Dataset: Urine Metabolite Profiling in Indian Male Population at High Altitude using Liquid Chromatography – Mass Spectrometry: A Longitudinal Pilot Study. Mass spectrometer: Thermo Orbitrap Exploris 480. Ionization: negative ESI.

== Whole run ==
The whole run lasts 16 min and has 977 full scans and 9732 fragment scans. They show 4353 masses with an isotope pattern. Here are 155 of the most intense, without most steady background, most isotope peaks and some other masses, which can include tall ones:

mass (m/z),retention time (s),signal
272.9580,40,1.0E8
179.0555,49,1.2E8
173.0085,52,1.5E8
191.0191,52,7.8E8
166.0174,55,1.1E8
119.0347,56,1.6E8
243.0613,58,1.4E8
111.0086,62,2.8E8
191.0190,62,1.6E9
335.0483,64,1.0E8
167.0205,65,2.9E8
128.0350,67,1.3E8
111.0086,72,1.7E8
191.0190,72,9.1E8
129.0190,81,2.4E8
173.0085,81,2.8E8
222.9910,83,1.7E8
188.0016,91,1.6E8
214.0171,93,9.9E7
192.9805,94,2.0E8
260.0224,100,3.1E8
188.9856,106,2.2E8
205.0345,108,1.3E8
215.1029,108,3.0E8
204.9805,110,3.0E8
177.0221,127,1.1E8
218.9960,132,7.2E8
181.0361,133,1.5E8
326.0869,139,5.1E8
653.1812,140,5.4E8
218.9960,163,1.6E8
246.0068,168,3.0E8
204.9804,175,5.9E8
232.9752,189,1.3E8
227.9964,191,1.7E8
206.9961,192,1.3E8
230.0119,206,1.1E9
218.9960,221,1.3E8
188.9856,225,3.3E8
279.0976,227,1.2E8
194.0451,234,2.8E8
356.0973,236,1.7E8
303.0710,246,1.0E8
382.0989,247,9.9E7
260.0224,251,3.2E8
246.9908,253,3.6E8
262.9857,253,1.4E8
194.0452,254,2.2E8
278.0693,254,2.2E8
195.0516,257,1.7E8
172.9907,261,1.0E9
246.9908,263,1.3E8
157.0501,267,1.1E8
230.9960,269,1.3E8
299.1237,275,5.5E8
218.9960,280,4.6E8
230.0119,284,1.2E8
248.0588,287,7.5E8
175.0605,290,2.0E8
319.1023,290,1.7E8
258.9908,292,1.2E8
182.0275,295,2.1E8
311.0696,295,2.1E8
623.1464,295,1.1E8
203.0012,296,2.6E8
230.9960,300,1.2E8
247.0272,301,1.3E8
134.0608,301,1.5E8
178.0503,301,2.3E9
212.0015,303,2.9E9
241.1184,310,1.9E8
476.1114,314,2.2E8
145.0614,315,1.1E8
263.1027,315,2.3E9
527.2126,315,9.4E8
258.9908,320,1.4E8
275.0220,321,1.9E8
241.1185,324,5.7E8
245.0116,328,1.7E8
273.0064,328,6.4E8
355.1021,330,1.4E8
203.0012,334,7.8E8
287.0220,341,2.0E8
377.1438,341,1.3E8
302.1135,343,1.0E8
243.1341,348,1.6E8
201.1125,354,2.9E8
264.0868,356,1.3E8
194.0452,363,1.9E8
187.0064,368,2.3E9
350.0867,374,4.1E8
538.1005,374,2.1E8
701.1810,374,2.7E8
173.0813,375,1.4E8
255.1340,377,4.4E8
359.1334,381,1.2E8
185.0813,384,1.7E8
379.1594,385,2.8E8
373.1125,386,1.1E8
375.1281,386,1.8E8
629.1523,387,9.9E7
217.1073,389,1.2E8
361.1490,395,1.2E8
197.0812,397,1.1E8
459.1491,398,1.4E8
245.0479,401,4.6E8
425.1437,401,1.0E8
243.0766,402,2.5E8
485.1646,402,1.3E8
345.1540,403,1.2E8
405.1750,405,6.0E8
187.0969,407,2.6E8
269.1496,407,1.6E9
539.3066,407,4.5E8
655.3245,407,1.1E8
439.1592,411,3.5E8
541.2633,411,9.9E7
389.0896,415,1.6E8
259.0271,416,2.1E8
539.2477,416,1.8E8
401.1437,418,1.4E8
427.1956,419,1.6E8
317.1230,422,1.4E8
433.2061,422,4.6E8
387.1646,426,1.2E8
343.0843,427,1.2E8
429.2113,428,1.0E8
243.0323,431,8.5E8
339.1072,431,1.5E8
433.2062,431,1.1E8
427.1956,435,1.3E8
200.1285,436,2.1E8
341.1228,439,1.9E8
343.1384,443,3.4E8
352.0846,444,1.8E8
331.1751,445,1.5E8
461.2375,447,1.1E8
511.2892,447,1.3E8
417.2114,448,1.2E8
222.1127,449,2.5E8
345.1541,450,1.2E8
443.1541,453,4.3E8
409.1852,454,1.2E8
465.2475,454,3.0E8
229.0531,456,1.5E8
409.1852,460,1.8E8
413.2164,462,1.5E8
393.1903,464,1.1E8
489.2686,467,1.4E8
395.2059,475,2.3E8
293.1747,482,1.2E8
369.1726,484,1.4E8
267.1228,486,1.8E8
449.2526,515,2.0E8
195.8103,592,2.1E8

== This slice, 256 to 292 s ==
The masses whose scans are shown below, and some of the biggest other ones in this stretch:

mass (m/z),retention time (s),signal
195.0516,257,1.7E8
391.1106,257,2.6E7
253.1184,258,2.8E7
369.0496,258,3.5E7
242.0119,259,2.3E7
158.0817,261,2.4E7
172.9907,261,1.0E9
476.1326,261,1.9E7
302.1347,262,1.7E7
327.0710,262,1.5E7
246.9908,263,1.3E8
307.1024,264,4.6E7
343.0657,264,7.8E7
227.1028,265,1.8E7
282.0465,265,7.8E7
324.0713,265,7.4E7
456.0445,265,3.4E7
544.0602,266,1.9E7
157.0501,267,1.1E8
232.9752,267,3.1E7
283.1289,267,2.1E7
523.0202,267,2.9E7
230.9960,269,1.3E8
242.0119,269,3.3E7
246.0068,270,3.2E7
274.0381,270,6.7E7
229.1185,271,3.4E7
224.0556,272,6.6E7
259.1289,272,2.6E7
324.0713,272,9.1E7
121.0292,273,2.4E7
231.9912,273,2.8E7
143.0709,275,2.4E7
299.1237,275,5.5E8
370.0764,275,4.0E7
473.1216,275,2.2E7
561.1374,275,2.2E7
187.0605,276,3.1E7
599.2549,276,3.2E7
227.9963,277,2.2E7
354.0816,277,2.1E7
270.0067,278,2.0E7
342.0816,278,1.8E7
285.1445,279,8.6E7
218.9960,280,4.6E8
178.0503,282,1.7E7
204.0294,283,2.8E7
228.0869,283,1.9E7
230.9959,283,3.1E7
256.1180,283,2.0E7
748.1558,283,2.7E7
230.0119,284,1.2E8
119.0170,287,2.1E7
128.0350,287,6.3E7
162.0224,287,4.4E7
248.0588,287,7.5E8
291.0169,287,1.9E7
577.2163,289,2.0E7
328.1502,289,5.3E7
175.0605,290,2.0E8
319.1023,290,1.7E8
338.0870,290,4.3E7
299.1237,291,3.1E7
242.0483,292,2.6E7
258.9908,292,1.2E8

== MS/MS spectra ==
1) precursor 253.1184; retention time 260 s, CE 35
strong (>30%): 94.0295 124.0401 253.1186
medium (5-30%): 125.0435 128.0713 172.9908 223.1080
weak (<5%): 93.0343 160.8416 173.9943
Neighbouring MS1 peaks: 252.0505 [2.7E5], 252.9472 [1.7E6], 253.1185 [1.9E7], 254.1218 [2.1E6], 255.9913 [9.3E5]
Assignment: Ion C12H17N2O4-, likely [M-H]- of C12H18N2O4; structure open.
Possible structures for C12H18N2O4 [M-H]- (probability):
- pyrraline, NC(CCCCn1c(C=O)ccc1CO)C(=O)O, p=23%
- Pyridosine, Cc1cc(=O)c(O)cn1CCCCC(N)C(=O)O, p=6%
- NC(CCCC[n+]1cc([O-])cc(CO)c1)C(=O)O, p=3%
- CCCCC(Nn1c(C=O)ccc1CO)C(=O)O, p=3%
- none of these, p=65%
Peaks:
- 93.0343 C6H5O-
- 94.0295 C5H4NO-
- 124.0401 C6H6NO2-
- 128.0713 C6H10NO2-
- 223.1080 C11H15N2O3- (CH2O lost)
- 253.1186 C12H17N2O4- (precursor)

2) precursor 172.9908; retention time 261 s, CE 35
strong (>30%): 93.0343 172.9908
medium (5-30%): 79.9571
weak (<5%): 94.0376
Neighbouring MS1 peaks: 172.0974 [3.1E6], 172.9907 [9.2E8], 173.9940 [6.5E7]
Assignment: Ion formula C6H5O4S-; adduct and structure open. Class: Organic sulfuric acids and derivatives.
Peaks:
- 93.0343 C6H5O- (SO3 lost)
- 172.9908 C6H5O4S- (precursor)

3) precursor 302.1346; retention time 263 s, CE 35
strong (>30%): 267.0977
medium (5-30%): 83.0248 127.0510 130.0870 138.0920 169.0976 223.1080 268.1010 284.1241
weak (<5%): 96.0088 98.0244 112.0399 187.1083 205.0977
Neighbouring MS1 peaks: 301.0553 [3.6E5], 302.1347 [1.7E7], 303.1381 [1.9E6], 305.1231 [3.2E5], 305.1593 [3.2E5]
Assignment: Ion C12H20N3O6-, likely [M-H]- of C12H21N3O6; structure open. Class: Polypeptides.
Possible structures for C12H21N3O6 [M-H]- (probability):
- Asp-Gly-Leu, CC(C)CC(NC(=O)CNC(=O)C(N)CC(=O)O)C(=O)O, p=18%
- Asp-Gly-Ile, CCC(C)C(NC(=O)CNC(=O)C(N)CC(=O)O)C(=O)O, p=8%
- none of these, p=74%
Peaks:
- 83.0248 C3H3N2O-
- 127.0510 C5H7N2O2-
- 130.0870 C6H12NO2-
- 138.0920 C8H12NO-
- 169.0976 C8H13N2O2-
- 187.1083 C8H15N2O3-
- 223.1080 C11H15N2O3- (CH5NO3 lost)
- 267.0977 C12H15N2O5- (H2O + NH3 lost)
- 284.1241 C12H18N3O5- (H2O lost)

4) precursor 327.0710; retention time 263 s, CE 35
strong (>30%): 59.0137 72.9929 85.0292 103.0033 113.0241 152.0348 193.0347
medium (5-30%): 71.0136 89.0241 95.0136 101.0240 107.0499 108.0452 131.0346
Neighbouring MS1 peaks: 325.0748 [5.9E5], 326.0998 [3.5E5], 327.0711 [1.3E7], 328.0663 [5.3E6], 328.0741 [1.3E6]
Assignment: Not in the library, but it fragments like Phenyl glucuronide (O=C(O)C1OC(Oc2ccccc2)C(O)C(O)C1O) offset by +58.0055 = +C2H2O2. That gives C14H16O9 ([M-H]-). The formula is firmer than the structure.
Peaks:
- 59.0137 C2H3O2-
- 71.0136 C3H3O2-
- 72.9929 C2HO3-
- 85.0292 C4H5O2-
- 89.0241 C3H5O3-
- 95.0136 C5H3O2-
- 103.0033 C3H3O4-
- 113.0241 C5H5O3-
- 131.0346 C5H7O4-

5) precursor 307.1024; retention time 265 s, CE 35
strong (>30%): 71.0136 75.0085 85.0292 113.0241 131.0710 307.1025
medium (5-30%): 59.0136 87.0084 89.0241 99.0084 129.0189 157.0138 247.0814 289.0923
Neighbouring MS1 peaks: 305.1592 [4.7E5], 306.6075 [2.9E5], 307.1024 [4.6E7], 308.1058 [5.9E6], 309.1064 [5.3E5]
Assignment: Ion formula C12H19O9-; adduct and structure open.
Peaks:
- 59.0136 C2H3O2-
- 71.0136 C3H3O2-
- 75.0085 C2H3O3-
- 85.0292 C4H5O2-
- 87.0084 C3H3O3-
- 89.0241 C3H5O3-
- 99.0084 C4H3O3-
- 113.0241 C5H5O3-
- 129.0189 C5H5O4-
- 131.0710 C6H11O3-
- 157.0138 C6H5O5-
- 247.0814 C10H15O7- (C2H4O2 lost)
- 289.0923 C12H17O8- (H2O lost)
- 307.1025 C12H19O9- (precursor)

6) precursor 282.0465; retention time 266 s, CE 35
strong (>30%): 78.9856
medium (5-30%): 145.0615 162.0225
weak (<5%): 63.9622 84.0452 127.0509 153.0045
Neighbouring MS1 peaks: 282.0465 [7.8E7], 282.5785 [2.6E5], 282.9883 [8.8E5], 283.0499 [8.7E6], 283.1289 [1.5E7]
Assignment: Ion C9H16NO5S2-, likely [M-H]- of C9H17NO5S2; structure open. Class: Carboxylic acids and derivatives.
Possible structures for C9H17NO5S2 [M-H]- (probability):
- CC(=O)NC(CSCCCS(C)(=O)=O)C(=O)O (in silico), p=21%
- none of these, p=79%
Peaks:
- 78.9856 CH3O2S-
- 162.0225 C5H8NO3S-

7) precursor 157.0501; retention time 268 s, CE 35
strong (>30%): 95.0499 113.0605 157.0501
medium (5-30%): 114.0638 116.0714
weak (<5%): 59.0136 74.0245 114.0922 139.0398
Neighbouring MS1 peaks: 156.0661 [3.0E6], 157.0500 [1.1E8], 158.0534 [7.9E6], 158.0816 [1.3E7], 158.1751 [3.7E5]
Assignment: Ion C7H9O4-, likely [M-H]- of C7H10O4; structure open.
Possible structures for C7H10O4 [M-H]- (probability):
- hept-2-enedioic acid, O=C(O)C=CCCCC(=O)O, p=19%
- 4-hydroxy-3-oxocyclohexane-1-carboxylic acid, O=C1CC(C(=O)O)CCC1O, p=4%
- none of these, p=77%
Peaks:
- 59.0136 C2H3O2- (C5H6O2 lost)
- 95.0499 C6H7O- (CH2O3 lost)
- 113.0605 C6H9O2- (CO2 lost)
- 157.0501 C7H9O4- (precursor)

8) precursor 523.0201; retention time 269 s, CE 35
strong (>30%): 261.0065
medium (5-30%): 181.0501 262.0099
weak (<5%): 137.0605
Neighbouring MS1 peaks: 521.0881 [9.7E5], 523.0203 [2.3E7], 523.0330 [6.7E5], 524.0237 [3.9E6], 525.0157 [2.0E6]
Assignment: Ion formula C18H19O14S2-; adduct and structure open.
Peaks:
- 137.0605 C8H9O2-
- 181.0501 C9H9O4-
- 261.0065 C9H9O7S-

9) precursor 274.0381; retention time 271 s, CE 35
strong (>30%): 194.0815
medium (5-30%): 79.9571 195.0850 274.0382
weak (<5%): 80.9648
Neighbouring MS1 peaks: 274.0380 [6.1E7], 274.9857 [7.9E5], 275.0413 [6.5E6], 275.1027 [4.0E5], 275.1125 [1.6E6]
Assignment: Ion C10H12NO6S-, likely [M-H]- of C10H13NO6S; structure open.
Peaks:
- 194.0815 C10H12NO3- (SO3 lost)
- 274.0382 C10H12NO6S- (precursor)

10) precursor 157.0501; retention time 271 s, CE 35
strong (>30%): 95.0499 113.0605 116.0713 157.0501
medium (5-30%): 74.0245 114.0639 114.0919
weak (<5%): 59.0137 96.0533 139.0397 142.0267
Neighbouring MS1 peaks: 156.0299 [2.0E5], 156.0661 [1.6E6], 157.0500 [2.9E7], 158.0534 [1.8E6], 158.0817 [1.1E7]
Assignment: Ion C7H9O4-, likely [M-H]- of C7H10O4; structure open.
Possible structures for C7H10O4 [M-H]- (probability):
- hept-2-enedioic acid, O=C(O)C=CCCCC(=O)O, p=19%
- 4-hydroxy-3-oxocyclohexane-1-carboxylic acid, O=C1CC(C(=O)O)CCC1O, p=4%
- none of these, p=77%
Peaks:
- 95.0499 C6H7O- (CH2O3 lost)
- 113.0605 C6H9O2- (CO2 lost)
- 139.0397 C7H7O3- (H2O lost)
- 157.0501 C7H9O4- (precursor)

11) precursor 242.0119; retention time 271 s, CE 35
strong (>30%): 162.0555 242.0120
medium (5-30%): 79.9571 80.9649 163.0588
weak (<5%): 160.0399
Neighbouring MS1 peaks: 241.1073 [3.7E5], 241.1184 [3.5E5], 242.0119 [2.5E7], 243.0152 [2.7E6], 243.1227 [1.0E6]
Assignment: Ion C9H8NO5S-, likely [M-H]- of C9H9NO5S; structure open. Class: Organic sulfuric acids and derivatives.
Peaks:
- 80.9649 HO3S-
- 162.0555 C9H8NO2- (SO3 lost)
- 242.0120 C9H8NO5S- (precursor)

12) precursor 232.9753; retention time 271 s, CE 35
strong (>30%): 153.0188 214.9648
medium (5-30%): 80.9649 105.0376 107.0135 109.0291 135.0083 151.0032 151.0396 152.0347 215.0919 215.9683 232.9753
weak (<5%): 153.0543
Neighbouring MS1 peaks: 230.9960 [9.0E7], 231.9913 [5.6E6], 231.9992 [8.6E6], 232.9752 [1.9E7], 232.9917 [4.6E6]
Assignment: Ion C7H5O7S-, likely [M-H]- of C7H6O7S; structure open.
Possible structures for C7H6O7S [M-H]- (probability):
- 2,4-dihydroxy-5-sulfobenzoic acid, O=C(O)c1cc(S(=O)(=O)O)c(O)cc1O, p=10%
- 2,5-dihydroxy-3-sulfobenzoic acid, O=C(O)c1cc(O)cc(S(=O)(=O)O)c1O, p=8%
- 2,4-dihydroxy-3-sulfobenzoic acid, O=C(O)c1ccc(O)c(S(=O)(=O)O)c1O, p=5%
- 2,3-dihydroxy-4-sulfobenzoic acid, O=C(O)c1ccc(S(=O)(=O)O)c(O)c1O, p=3%
- O=C(O)c1cc(O)c(S(=O)(=O)O)cc1O (in silico), p=3%
- none of these, p=71%
Peaks:
- 80.9649 HO3S-
- 109.0291 C6H5O2-
- 153.0188 C7H5O4- (SO3 lost)
- 232.9753 C7H5O7S- (precursor)

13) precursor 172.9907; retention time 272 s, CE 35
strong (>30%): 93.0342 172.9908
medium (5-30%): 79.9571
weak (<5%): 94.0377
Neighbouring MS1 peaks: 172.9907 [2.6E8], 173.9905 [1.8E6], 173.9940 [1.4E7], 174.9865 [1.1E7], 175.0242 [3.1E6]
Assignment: Ion formula C6H5O4S-; adduct and structure open. Class: Organic sulfuric acids and derivatives.
Peaks:
- 93.0342 C6H5O- (SO3 lost)
- 172.9908 C6H5O4S- (precursor)

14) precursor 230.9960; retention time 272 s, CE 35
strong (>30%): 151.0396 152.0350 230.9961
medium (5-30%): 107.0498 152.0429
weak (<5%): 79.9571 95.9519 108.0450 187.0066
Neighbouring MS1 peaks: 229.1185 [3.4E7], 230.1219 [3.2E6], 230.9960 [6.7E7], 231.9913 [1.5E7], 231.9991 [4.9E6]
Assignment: Ion C8H7O6S-, likely [M-H]- of C8H8O6S; structure open. Class: Organic sulfuric acids and derivatives.
Possible structures for C8H8O6S [M-H]- (probability):
- 2-[4-(sulfooxy)phenyl]acetic acid, O=C(O)Cc1ccc(OS(=O)(=O)O)cc1, p=37%
- none of these, p=63%
Peaks:
- 107.0498 C7H7O-
- 151.0396 C8H7O3- (SO3 lost)
- 230.9961 C8H7O6S- (precursor)

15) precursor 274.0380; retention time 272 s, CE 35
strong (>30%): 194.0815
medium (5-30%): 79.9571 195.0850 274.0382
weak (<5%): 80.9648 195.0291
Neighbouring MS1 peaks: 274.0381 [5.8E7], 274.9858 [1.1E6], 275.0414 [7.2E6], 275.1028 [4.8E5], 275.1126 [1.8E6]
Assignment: Ion C10H12NO6S-, likely [M-H]- of C10H13NO6S; structure open.
Peaks:
- 194.0815 C10H12NO3- (SO3 lost)
- 274.0382 C10H12NO6S- (precursor)

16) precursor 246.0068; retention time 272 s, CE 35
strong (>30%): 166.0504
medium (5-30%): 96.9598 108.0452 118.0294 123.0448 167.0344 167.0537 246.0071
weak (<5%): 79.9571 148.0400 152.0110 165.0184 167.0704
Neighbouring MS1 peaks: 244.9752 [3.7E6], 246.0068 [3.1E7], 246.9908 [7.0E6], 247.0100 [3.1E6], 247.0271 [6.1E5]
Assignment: Ion C8H8NO6S-, likely [M-H]- of C8H9NO6S; structure open. Class: Organic sulfuric acids and derivatives.
Possible structures for C8H9NO6S [M-H]- (probability):
- HHPAA sulfate, O=C(CO)Nc1ccccc1OS(=O)(=O)O, p=62%
- none of these, p=38%
Peaks:
- 96.9598 HO4S-
- 108.0452 C6H6NO-
- 118.0294 C7H4NO-
- 123.0448 C7H7O2-
- 166.0504 C8H8NO3- (SO3 lost)
- 167.0344 C8H7O4- (HNO2S lost)
- 246.0071 C8H8NO6S- (precursor)

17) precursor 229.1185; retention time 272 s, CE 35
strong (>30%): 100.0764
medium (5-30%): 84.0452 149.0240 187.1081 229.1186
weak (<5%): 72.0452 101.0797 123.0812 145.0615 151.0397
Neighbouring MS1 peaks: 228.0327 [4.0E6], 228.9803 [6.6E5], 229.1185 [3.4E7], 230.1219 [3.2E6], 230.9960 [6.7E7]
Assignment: Ion C10H17N2O4-, likely [M-H]- of C10H18N2O4; structure open. Class: Carboxylic acids and derivatives.
Peaks:
- 72.0452 C3H6NO-
- 84.0452 C4H6NO-
- 100.0764 C5H10NO-
- 151.0397 C8H7O3-
- 187.1081 C8H15N2O3- (C2H2O lost)
- 229.1186 C10H17N2O4- (precursor)

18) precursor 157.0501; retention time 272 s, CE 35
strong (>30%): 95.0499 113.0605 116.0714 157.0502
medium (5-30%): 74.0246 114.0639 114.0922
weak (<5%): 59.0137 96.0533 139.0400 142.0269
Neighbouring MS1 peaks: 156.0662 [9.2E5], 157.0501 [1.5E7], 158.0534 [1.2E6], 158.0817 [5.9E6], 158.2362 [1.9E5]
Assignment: Ion C7H9O4-, likely [M-H]- of C7H10O4; structure open.
Possible structures for C7H10O4 [M-H]- (probability):
- hept-2-enedioic acid, O=C(O)C=CCCCC(=O)O, p=19%
- 4-hydroxy-3-oxocyclohexane-1-carboxylic acid, O=C1CC(C(=O)O)CCC1O, p=4%
- none of these, p=77%
Peaks:
- 59.0137 C2H3O2- (C5H6O2 lost)
- 95.0499 C6H7O- (CH2O3 lost)
- 113.0605 C6H9O2- (CO2 lost)
- 157.0502 C7H9O4- (precursor)

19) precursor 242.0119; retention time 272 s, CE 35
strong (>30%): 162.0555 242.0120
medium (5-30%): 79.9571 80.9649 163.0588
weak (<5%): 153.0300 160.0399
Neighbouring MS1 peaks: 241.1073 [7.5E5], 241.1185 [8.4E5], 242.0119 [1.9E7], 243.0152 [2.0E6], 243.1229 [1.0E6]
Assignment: Ion C9H8NO5S-, likely [M-H]- of C9H9NO5S; structure open. Class: Organic sulfuric acids and derivatives.
Possible structures for C9H9NO5S [M-H]- (probability):
- (6-methoxy-1H-indol-5-yl) hydrogen sulfate, COc1cc2[nH]ccc2cc1OS(=O)(=O)O, p=19%
- Cn1ccc2cc(OS(=O)(=O)O)c(O)cc21 (in silico), p=7%
- none of these, p=74%
Peaks:
- 80.9649 HO3S-
- 162.0555 C9H8NO2- (SO3 lost)
- 242.0120 C9H8NO5S- (precursor)

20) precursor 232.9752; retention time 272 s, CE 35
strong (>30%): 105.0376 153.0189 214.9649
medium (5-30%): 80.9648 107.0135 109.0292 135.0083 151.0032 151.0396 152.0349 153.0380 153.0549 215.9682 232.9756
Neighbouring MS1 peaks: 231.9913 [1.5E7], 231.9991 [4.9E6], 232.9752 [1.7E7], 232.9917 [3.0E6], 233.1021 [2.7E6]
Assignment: Ion C7H5O7S-, likely [M-H]- of C7H6O7S; structure open.
Possible structures for C7H6O7S [M-H]- (probability):
- 2,4-dihydroxy-5-sulfobenzoic acid, O=C(O)c1cc(S(=O)(=O)O)c(O)cc1O, p=10%
- 2,5-dihydroxy-3-sulfobenzoic acid, O=C(O)c1cc(O)cc(S(=O)(=O)O)c1O, p=8%
- 2,4-dihydroxy-3-sulfobenzoic acid, O=C(O)c1ccc(O)c(S(=O)(=O)O)c1O, p=5%
- 2,3-dihydroxy-4-sulfobenzoic acid, O=C(O)c1ccc(S(=O)(=O)O)c(O)c1O, p=3%
- O=C(O)c1cc(O)c(S(=O)(=O)O)cc1O (in silico), p=3%
- none of these, p=71%
Peaks:
- 80.9648 HO3S-
- 109.0292 C6H5O2-
- 153.0189 C7H5O4- (SO3 lost)
- 232.9756 C7H5O7S- (precursor)

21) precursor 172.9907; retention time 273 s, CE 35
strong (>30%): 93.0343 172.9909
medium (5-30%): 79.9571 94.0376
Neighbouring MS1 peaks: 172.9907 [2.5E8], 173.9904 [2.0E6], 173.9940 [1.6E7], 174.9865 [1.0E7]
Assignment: Best structure, with high confidence: Phenylsulfate, O=S(=O)(O)Oc1ccccc1 (C6H6O4S, [M-H]-). Class: Organic sulfuric acids and derivatives.
Possible structures for C6H6O4S [M-H]- (probability):
- Phenylsulfate, O=S(=O)(O)Oc1ccccc1, p=94%
- none of these, p=6%
Peaks:
- 93.0343 C6H5O- (piece *Oc1ccccc1)
- 172.9909 C6H5O4S- (precursor)

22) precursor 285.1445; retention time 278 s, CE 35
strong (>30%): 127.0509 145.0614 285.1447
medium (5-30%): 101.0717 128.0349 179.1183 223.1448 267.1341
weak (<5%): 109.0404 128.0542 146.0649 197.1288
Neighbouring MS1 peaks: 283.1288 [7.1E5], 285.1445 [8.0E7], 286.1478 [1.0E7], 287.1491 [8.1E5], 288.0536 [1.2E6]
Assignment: Ion C13H21N2O5-, likely [M-H]- of C13H22N2O5; structure open. Class: Carboxylic acids and derivatives.
Peaks:
- 101.0717 C4H9N2O-
- 127.0509 C5H7N2O2-
- 128.0349 C5H6NO3-
- 145.0614 C5H9N2O3-
- 179.1183 C10H15N2O-
- 197.1288 C10H17N2O2- (C3H4O3 lost)
- 223.1448 C12H19N2O2- (CH2O3 lost)
- 267.1341 C13H19N2O4- (H2O lost)
- 285.1447 C13H21N2O5- (precursor)

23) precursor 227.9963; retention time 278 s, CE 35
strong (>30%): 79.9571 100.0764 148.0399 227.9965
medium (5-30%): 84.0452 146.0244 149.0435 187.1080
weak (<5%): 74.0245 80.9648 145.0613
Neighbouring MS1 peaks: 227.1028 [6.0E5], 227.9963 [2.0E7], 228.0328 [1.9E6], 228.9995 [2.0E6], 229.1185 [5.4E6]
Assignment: Ion C8H6NO5S-, likely [M-H]- of C8H7NO5S; structure open.
Possible structures for C8H7NO5S [M-H]- (probability):
- (5-hydroxy-1H-indol-6-yl) hydrogen sulfate, O=S(=O)(O)Oc1cc2[nH]ccc2cc1O, p=7%
- (2-oxo-1,3-dihydroindol-5-yl) hydrogen sulfate, O=C1Cc2cc(OS(=O)(=O)O)ccc2N1, p=4%
- O=S(=O)(O)Oc1cc2cc[nH]c2cc1O (in silico), p=4%
- 5,6-dihydroxyindole-1-sulfonic acid, O=S(=O)(O)n1ccc2cc(O)c(O)cc21, p=3%
- none of these, p=82%
Peaks:
- 80.9648 HO3S-
- 148.0399 C8H6NO2- (SO3 lost)
- 227.9965 C8H6NO5S- (precursor)

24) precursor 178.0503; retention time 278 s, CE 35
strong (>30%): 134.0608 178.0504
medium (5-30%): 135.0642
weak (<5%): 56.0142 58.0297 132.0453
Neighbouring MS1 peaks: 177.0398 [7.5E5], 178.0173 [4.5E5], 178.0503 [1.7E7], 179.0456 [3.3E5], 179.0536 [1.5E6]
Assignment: Ion formula C9H8NO3-; adduct and structure open.
Peaks:
- 56.0142 C2H2NO-
- 134.0608 C8H8NO- (CO2 lost)
- 178.0504 C9H8NO3- (precursor)

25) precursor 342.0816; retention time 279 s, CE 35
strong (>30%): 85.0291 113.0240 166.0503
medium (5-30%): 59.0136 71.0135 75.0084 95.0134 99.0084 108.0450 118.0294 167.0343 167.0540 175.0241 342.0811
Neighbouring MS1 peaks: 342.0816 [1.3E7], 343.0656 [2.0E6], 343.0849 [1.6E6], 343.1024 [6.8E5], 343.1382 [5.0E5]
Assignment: Ion C14H16NO9-, likely [M-H]- of C14H17NO9; structure open. Class: Organooxygen compounds.
Peaks:
- 59.0136 C2H3O2-
- 71.0135 C3H3O2-
- 75.0084 C2H3O3-
- 85.0291 C4H5O2-
- 95.0134 C5H3O2-
- 99.0084 C4H3O3-
- 108.0450 C6H6NO-
- 113.0240 C5H5O3-
- 118.0294 C7H4NO-
- 166.0503 C8H8NO3-
- 167.0343 C8H7O4-
- 175.0241 C6H7O6-
- 342.0811 C14H16NO9- (precursor)

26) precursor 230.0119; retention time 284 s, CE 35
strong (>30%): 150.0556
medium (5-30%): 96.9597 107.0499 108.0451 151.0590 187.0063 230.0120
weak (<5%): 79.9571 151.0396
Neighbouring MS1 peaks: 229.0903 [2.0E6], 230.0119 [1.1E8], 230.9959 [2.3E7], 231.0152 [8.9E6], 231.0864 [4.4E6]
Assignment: Ion C8H8NO5S-, likely [M-H]- of C8H9NO5S; structure open.
Possible structures for C8H9NO5S [M-H]- (probability):
- (3-acetamidophenyl) hydrogen sulfate, CC(=O)Nc1cccc(OS(=O)(=O)O)c1, p=10%
- Captan SO3, O=C1N=C(OS(=O)(=O)O)C2CC=CCC12, p=6%
- NC(=O)Cc1cccc(OS(=O)(=O)O)c1 (in silico), p=5%
- none of these, p=79%
Peaks:
- 96.9597 HO4S-
- 107.0499 C7H7O-
- 108.0451 C6H6NO-
- 150.0556 C8H8NO2- (SO3 lost)
- 187.0063 C7H7O4S- (HNCO lost)
- 230.0120 C8H8NO5S- (precursor)

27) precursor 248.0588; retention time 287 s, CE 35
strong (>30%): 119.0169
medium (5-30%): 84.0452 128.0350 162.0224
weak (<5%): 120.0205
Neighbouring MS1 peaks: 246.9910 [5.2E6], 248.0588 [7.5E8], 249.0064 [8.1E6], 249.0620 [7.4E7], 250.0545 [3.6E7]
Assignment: Ion formula C9H14NO5S-; adduct and structure open. Class: Carboxylic acids and derivatives.
Peaks:
- 84.0452 C4H6NO-
- 119.0169 C4H7O2S-
- 128.0350 C5H6NO3-
- 162.0224 C5H8NO3S- (C4H6O2 lost)

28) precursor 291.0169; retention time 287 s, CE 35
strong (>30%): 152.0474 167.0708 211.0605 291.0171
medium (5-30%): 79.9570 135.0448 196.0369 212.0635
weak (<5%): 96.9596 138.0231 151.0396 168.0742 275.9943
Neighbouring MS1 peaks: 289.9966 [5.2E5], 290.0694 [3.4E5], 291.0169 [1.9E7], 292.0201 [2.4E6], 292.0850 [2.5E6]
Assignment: Ion C10H11O8S-, likely [M-H]- of C10H12O8S; structure open. Class: Phenylpropanoic acids.
Possible structures for C10H12O8S [M-H]- (probability):
- 3-[3-hydroxy-5-methoxy-4-(sulfooxy)phenyl]propanoic acid, COc1cc(CCC(=O)O)cc(O)c1OS(=O)(=O)O, p=6%
- COc1cc(CCC(=O)O)cc(OS(=O)(=O)O)c1O (in silico), p=5%
- none of these, p=89%
Peaks:
- 135.0448 C8H7O2-
- 151.0396 C8H7O3-
- 152.0474 C8H8O3-•
- 167.0708 C9H11O3-
- 211.0605 C10H11O5- (SO3 lost)
- 291.0171 C10H11O8S- (precursor)

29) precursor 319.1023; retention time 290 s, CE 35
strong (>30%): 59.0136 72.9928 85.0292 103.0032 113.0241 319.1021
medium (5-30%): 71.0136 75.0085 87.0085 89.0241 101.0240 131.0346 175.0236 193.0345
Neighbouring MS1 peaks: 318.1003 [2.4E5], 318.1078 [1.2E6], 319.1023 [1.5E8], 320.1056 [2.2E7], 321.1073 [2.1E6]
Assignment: Ion C13H19O9-, likely [M-H]- of C13H20O9; structure open.
Peaks:
- 59.0136 C2H3O2-
- 71.0136 C3H3O2-
- 72.9928 C2HO3-
- 75.0085 C2H3O3-
- 85.0292 C4H5O2-
- 87.0085 C3H3O3-
- 89.0241 C3H5O3-
- 101.0240 C4H5O3-
- 103.0032 C3H3O4-
- 113.0241 C5H5O3-
- 131.0346 C5H7O4-
- 175.0236 C6H7O6-
- 193.0345 C6H9O7-
- 319.1021 C13H19O9- (precursor)

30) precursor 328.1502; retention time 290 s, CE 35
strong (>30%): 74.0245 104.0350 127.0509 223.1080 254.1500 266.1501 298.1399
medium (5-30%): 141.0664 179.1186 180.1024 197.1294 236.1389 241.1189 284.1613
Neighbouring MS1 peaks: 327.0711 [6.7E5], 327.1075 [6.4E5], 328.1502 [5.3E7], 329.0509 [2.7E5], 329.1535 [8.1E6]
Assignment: Ion C14H22N3O6-, likely [M-H]- of C14H23N3O6; structure open.
Peaks:
- 74.0245 C2H4NO2-
- 104.0350 C3H6NO3-
- 127.0509 C5H7N2O2-
- 141.0664 C6H9N2O2-
- 179.1186 C10H15N2O-
- 180.1024 C10H14NO2-
- 197.1294 C10H17N2O2-
- 223.1080 C11H15N2O3-
- 236.1389 C12H18N3O2- (C2H4O4 lost)
- 241.1189 C11H17N2O4- (C3H5NO2 lost)
- 254.1500 C12H20N3O3- (C2H2O3 lost)
- 266.1501 C13H20N3O3- (CH2O3 lost)
- 284.1613 C13H22N3O4- (CO2 lost)
- 298.1399 C13H20N3O5- (CH2O lost)

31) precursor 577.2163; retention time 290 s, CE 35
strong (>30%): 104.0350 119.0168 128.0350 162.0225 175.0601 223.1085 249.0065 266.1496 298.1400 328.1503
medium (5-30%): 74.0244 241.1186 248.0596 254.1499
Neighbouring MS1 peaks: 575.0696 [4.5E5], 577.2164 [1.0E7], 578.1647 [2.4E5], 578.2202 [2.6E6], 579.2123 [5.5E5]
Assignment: Formula only (level 4): C32H35FN2O5S, [M-H]-.
Peaks:
- 74.0244 C2H4NO2-
- 104.0350 C3H6NO3-
- 119.0168 C4H7O2S-
- 128.0350 C5H6NO3-
- 162.0225 C5H8NO3S-
- 241.1186 C11H17N2O4-
- 248.0596 C9H14NO5S-
- 254.1499 C15H23FS-•
- 266.1496 C16H23FS-•
- 298.1400 C16H23FO2S-•

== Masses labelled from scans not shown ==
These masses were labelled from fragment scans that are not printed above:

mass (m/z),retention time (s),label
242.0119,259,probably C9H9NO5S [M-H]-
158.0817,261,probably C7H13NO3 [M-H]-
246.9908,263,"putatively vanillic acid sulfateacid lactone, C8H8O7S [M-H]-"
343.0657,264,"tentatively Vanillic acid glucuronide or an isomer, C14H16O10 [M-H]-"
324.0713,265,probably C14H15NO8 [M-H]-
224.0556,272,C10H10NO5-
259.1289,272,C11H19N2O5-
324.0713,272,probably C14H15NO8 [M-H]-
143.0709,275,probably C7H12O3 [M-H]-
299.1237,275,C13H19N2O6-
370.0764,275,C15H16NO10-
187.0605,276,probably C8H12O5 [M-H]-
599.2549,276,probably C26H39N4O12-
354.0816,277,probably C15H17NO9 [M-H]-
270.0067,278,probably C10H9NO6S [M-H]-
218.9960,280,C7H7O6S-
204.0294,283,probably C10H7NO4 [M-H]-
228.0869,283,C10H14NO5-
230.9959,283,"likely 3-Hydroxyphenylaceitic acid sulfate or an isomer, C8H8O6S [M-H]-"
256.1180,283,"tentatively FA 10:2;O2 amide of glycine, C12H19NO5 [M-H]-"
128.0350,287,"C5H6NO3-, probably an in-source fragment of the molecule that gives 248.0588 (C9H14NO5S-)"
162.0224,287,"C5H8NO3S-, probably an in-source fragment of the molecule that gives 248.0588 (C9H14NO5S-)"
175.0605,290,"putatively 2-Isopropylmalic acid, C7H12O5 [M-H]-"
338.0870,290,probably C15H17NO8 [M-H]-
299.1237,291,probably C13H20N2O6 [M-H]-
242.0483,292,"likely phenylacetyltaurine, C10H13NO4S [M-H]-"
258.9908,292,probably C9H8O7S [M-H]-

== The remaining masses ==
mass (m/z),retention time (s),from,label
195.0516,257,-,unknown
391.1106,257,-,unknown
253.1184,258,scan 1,probably C12H18N2O4 [M-H]-
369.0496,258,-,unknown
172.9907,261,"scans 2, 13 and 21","Phenylsulfate, C6H6O4S [M-H]-"
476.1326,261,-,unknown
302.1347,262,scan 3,probably C12H21N3O6 [M-H]-
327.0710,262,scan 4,probably C14H16O9 [M-H]-
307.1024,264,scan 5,C12H19O9-
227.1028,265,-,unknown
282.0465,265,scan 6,probably C9H17NO5S2 [M-H]-
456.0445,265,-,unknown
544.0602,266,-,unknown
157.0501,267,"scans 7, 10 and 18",probably C7H10O4 [M-H]-
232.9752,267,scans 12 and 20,probably C7H6O7S [M-H]-
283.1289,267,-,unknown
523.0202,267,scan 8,C18H19O14S2-
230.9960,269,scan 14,probably C8H8O6S [M-H]-
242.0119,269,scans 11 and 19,probably C9H9NO5S [M-H]-
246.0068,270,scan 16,probably C8H9NO6S [M-H]-
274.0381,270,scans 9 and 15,probably C10H13NO6S [M-H]-
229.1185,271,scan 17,probably C10H18N2O4 [M-H]-
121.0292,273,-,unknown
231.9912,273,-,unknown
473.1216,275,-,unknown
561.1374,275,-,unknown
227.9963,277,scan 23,probably C8H7NO5S [M-H]-
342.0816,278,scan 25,probably C14H17NO9 [M-H]-
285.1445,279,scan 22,probably C13H22N2O5 [M-H]-
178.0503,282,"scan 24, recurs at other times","C9H8NO3- (perhaps background, or a peak's tail)"
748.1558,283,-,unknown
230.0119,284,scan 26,probably C8H9NO5S [M-H]-
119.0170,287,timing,probably an in-source fragment of the molecule that gives 248.0588 (C9H14NO5S-)
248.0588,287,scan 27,C9H14NO5S-
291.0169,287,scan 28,probably C10H12O8S [M-H]-
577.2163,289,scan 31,probably C32H35FN2O5S [M-H]-
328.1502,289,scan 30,probably C14H23N3O6 [M-H]-
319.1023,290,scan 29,probably C13H20O9 [M-H]-